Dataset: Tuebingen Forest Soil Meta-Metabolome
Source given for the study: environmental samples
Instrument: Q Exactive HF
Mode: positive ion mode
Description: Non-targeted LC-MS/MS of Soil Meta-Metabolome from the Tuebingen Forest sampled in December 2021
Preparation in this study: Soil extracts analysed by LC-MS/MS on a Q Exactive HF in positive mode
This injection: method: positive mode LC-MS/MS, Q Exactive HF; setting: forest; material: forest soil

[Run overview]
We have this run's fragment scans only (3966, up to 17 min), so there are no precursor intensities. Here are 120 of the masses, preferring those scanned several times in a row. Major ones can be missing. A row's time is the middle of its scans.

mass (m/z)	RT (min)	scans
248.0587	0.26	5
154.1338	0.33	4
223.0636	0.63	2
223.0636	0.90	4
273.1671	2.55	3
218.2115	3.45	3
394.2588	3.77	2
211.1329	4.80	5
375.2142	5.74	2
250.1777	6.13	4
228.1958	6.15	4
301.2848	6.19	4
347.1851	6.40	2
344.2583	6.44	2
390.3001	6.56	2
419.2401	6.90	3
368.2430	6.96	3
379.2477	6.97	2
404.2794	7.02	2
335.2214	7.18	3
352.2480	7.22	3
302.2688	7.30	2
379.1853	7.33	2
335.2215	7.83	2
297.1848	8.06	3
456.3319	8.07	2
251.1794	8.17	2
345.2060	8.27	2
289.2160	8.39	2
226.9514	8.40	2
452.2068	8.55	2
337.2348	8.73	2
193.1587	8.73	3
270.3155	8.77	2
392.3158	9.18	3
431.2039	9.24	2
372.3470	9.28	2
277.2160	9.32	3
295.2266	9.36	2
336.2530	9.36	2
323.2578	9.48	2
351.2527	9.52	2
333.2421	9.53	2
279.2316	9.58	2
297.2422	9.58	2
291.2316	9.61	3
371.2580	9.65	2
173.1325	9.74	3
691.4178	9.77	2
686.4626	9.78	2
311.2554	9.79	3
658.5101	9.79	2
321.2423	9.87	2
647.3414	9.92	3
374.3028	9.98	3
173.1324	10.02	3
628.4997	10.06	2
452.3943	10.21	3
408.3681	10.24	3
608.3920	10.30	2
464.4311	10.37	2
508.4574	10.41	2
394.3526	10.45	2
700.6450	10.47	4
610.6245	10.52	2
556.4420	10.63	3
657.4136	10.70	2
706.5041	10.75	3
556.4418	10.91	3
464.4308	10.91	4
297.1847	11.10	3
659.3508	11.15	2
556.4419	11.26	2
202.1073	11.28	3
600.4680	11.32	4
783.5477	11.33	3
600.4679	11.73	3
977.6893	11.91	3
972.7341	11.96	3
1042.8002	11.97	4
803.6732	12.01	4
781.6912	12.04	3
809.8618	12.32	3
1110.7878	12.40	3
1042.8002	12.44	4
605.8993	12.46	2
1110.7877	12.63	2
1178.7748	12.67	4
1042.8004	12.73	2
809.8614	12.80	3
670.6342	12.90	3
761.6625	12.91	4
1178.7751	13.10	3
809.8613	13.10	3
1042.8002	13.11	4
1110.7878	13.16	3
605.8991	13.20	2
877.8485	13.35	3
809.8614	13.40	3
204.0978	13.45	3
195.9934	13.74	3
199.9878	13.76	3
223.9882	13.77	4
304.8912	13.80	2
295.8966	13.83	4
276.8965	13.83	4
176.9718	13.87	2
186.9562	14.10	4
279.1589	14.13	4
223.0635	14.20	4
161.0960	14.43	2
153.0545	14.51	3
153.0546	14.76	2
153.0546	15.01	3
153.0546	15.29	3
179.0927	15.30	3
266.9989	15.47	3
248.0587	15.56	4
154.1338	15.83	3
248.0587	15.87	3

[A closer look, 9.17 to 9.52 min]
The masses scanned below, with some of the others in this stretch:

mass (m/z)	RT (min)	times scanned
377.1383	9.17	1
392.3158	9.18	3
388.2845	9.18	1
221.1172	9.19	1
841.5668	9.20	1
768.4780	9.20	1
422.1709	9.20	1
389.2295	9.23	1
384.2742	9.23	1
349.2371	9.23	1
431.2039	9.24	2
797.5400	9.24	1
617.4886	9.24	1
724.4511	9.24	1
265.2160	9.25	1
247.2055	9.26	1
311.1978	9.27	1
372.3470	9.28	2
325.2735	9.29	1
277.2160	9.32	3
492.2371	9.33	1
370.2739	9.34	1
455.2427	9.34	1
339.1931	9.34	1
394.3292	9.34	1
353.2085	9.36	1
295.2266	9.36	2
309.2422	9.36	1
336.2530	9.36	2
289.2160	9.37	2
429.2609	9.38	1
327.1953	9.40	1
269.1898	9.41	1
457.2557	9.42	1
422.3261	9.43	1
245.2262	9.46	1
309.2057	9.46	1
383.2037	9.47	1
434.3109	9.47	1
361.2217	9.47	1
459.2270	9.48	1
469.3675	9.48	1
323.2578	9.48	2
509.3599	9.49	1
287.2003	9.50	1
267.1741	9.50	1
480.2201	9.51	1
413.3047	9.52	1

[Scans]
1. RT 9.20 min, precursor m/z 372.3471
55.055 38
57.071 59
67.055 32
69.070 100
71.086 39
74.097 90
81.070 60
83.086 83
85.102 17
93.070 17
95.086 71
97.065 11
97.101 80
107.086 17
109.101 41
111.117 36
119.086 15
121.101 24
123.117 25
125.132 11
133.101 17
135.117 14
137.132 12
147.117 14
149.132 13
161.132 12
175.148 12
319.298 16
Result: Ion formula C22H46NO3+; adduct and structure open. Confidence 0.99.

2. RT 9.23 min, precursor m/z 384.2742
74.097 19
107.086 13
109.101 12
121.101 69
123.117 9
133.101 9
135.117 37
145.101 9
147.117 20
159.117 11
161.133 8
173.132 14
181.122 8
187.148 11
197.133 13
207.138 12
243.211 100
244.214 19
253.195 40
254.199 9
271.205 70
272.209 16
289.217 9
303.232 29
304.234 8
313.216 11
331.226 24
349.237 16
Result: Likely formula C21H34O5 ([M+NH4]+, ion C21H38NO5+). Confidence 0.99. Class: Prenol lipids.

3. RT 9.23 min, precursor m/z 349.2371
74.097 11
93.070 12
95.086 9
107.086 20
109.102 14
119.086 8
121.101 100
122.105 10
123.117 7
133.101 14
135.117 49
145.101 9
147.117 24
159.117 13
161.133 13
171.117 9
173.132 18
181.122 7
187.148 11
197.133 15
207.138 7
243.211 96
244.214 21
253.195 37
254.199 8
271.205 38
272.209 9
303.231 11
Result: Elutes with scan 2, and the two masses fit one molecule, C21H34O5, as [M+NH4]+ there and [M+H-H2O]+ here. That would make the ion C21H33O4+.

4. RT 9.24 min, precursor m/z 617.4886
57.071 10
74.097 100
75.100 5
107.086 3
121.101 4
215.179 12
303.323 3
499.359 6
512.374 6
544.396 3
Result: Low-mass fragments fit 74.097 C4H12N+. Candidate ion formulas, none certain: C37H65N2O5+, score 0.35.

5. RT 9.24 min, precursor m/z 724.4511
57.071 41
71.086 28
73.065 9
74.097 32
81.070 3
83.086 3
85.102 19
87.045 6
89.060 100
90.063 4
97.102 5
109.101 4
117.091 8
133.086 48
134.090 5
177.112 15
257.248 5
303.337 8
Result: Ion formula C32H70NO14S+; adduct and structure open. Confidence 0.94. Class: Organic sulfuric acids and derivatives.

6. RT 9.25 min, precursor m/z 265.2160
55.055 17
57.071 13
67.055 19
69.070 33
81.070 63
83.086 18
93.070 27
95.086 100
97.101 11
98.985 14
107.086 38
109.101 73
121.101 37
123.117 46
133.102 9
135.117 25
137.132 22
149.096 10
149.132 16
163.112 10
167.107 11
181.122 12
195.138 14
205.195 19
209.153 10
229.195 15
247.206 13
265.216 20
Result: Ion formula C17H29O2+; adduct and structure open. Confidence 1.00.

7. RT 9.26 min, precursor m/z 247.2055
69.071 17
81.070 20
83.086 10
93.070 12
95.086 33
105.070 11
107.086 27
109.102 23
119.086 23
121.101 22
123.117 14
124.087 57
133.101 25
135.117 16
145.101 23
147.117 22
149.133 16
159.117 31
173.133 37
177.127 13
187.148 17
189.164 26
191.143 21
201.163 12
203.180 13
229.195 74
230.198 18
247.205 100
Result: Ion formula C17H27O+; adduct and structure open. Confidence 1.00.
Candidates for C17H26O [M+H]+, with the chance of each:
  0.13 CC(=O)CC1(C)C2CC3(CC=C2C)C(C)CCC13
  0.03 CCC=CCC=CCC=CCC=CCCC(C)=O (in silico)
  0.84 something else

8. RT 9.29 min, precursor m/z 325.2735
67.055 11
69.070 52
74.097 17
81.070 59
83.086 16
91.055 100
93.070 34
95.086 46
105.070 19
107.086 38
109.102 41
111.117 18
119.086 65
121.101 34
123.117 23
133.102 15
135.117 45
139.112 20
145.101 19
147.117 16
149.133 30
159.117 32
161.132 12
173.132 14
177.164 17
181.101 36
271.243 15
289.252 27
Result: Ion formula C20H37O3+; adduct and structure open. Confidence 0.99.

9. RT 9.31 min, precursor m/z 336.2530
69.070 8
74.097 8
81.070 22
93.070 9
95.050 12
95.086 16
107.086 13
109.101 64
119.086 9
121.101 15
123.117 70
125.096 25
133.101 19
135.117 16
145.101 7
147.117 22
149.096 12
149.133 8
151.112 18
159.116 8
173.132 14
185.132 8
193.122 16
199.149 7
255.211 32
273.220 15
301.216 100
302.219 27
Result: Ion formula C20H34NO3+; adduct and structure open. Confidence 1.00.

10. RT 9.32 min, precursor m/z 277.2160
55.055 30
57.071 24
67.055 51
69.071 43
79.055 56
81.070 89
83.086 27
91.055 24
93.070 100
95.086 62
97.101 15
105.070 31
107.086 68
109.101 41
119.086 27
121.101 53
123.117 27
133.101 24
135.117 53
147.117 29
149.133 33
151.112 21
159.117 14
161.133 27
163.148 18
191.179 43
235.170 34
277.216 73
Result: Ion formula C18H29O2+; adduct and structure open. Confidence 1.00.

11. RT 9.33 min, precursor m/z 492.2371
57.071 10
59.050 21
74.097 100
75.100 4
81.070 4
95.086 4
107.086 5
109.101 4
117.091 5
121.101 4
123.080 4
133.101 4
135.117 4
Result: Low-mass fragments fit 74.097 C4H12N+. Candidate ion formulas, none certain: C29H34NO6+, score 0.17; C21H38N3O8S+, score 0.10.

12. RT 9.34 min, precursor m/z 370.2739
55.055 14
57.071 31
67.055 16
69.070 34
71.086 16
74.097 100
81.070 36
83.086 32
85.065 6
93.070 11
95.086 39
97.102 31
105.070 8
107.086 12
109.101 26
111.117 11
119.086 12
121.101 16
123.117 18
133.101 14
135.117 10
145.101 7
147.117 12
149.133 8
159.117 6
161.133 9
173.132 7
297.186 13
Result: Ion formula C24H36NO2+; adduct and structure open. Confidence 0.98.

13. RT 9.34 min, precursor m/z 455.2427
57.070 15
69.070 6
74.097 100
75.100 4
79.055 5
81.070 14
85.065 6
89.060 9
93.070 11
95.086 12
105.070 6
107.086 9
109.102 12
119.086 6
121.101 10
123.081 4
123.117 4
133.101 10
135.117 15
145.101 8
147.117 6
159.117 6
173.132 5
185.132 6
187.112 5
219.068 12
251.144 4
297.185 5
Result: Low-mass fragments fit 109.102 C8H13+, 95.086 C7H11+, 93.070 C7H9+, 81.070 C6H9+, 74.097 C4H12N+.

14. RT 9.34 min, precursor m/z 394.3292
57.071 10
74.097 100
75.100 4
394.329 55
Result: Ion formula C22H45NNaO3+; adduct and structure open. Another ion of the same compound would help confirm this. Confidence 0.98.

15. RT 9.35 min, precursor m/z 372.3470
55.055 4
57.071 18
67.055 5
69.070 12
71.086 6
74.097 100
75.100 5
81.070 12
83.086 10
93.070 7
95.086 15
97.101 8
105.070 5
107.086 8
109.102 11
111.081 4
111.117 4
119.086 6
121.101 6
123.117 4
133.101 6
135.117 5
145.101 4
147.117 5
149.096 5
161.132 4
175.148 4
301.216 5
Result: Ion formula C22H46NO3+; adduct and structure open. Confidence 1.00.

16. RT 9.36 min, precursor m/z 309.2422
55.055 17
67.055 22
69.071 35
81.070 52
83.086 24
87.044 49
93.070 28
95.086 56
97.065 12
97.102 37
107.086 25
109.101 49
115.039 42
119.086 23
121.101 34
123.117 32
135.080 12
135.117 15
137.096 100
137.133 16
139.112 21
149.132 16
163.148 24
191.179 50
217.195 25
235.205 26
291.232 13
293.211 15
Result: Ion formula C19H33O3+; adduct and structure open. Confidence 0.99.

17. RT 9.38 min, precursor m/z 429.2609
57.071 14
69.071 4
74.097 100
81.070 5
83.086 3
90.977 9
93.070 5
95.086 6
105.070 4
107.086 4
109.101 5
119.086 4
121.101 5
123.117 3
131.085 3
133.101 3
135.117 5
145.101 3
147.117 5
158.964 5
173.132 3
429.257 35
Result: Low-mass fragments fit 135.117 C10H15+, 95.086 C7H11+, 93.070 C7H9+, 74.097 C4H12N+.

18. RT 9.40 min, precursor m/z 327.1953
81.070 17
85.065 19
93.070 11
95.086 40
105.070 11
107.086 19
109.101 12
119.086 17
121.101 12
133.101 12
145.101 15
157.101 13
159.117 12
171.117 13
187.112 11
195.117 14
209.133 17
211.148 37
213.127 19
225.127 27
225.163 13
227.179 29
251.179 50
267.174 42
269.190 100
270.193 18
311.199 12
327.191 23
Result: Neutral losses: C2H4O2 to 267.174. Tentative composition C21H27O3+. Confidence 0.83.

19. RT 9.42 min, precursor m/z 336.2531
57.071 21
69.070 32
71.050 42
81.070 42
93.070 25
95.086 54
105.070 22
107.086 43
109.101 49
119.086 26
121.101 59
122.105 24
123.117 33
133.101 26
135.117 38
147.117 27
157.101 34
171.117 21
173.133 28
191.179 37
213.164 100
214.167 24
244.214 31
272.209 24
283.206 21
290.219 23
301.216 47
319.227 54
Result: Neutral losses: NH3 to 319.227, H2O + NH3 to 301.216. Likely formula C20H30O3 ([M+NH4]+, ion C20H34NO3+). Confidence 0.98.

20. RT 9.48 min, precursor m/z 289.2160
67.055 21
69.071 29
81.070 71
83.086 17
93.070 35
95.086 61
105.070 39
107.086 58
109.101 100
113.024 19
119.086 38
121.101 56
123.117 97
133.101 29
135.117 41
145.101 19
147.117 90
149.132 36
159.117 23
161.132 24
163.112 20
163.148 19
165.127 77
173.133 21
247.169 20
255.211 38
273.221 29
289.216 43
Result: Ion formula C19H29O2+; adduct and structure open. Confidence 1.00.

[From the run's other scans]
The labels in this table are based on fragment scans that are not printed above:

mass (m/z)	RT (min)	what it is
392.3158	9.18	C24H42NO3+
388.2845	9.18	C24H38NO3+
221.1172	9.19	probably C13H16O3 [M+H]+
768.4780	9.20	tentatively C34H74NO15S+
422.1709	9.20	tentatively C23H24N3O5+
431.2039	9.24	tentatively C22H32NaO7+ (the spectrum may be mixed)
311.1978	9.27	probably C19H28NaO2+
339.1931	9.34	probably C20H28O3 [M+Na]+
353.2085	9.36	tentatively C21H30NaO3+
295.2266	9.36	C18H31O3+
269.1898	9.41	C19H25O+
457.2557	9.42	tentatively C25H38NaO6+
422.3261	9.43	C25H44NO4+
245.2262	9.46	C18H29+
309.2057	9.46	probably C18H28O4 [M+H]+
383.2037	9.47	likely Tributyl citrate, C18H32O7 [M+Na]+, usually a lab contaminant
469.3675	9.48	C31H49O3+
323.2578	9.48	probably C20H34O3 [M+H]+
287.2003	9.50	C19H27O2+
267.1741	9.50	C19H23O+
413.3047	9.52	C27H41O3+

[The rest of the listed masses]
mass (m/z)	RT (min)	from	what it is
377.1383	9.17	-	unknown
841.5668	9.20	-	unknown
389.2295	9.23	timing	probably [M+Na]+ of the molecule that gives 384.2742 (C21H34O5)
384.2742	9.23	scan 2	probably C21H34O5 [M+NH4]+
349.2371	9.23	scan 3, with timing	probably [M+H-H2O]+ of the molecule that gives 384.2742 (C21H34O5)
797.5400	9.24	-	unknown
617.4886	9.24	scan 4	unknown
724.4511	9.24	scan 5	C32H70NO14S+
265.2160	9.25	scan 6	C17H29O2+
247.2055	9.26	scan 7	C17H27O+
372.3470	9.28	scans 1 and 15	C22H46NO3+
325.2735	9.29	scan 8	C20H37O3+
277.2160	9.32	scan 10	C18H29O2+
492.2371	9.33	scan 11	unknown
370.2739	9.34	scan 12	C24H36NO2+
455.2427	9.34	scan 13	unknown
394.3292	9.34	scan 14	probably C22H45NNaO3+
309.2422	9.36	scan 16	C19H33O3+
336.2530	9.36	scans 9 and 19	probably C20H30O3 [M+NH4]+
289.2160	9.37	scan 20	C19H29O2+
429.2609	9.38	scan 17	unknown
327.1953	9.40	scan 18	tentatively C21H27O3+
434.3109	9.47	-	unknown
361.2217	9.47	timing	probably [M+H]+ of the molecule that gives 383.2037 (likely Tributyl citrate), usually a lab contaminant
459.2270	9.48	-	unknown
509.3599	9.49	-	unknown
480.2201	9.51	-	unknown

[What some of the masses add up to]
- At 9.23 min, 3 masses probably come from one molecule, C21H34O5: 384.2742 [M+NH4]+, 389.2295 [M+Na]+ and 349.2371 [M+H-H2O]+.
- At 9.47 min, 2 masses probably come from one molecule, likely Tributyl citrate (C18H32O7), usually a lab contaminant: 383.2037 [M+Na]+ and 361.2217 [M+H]+.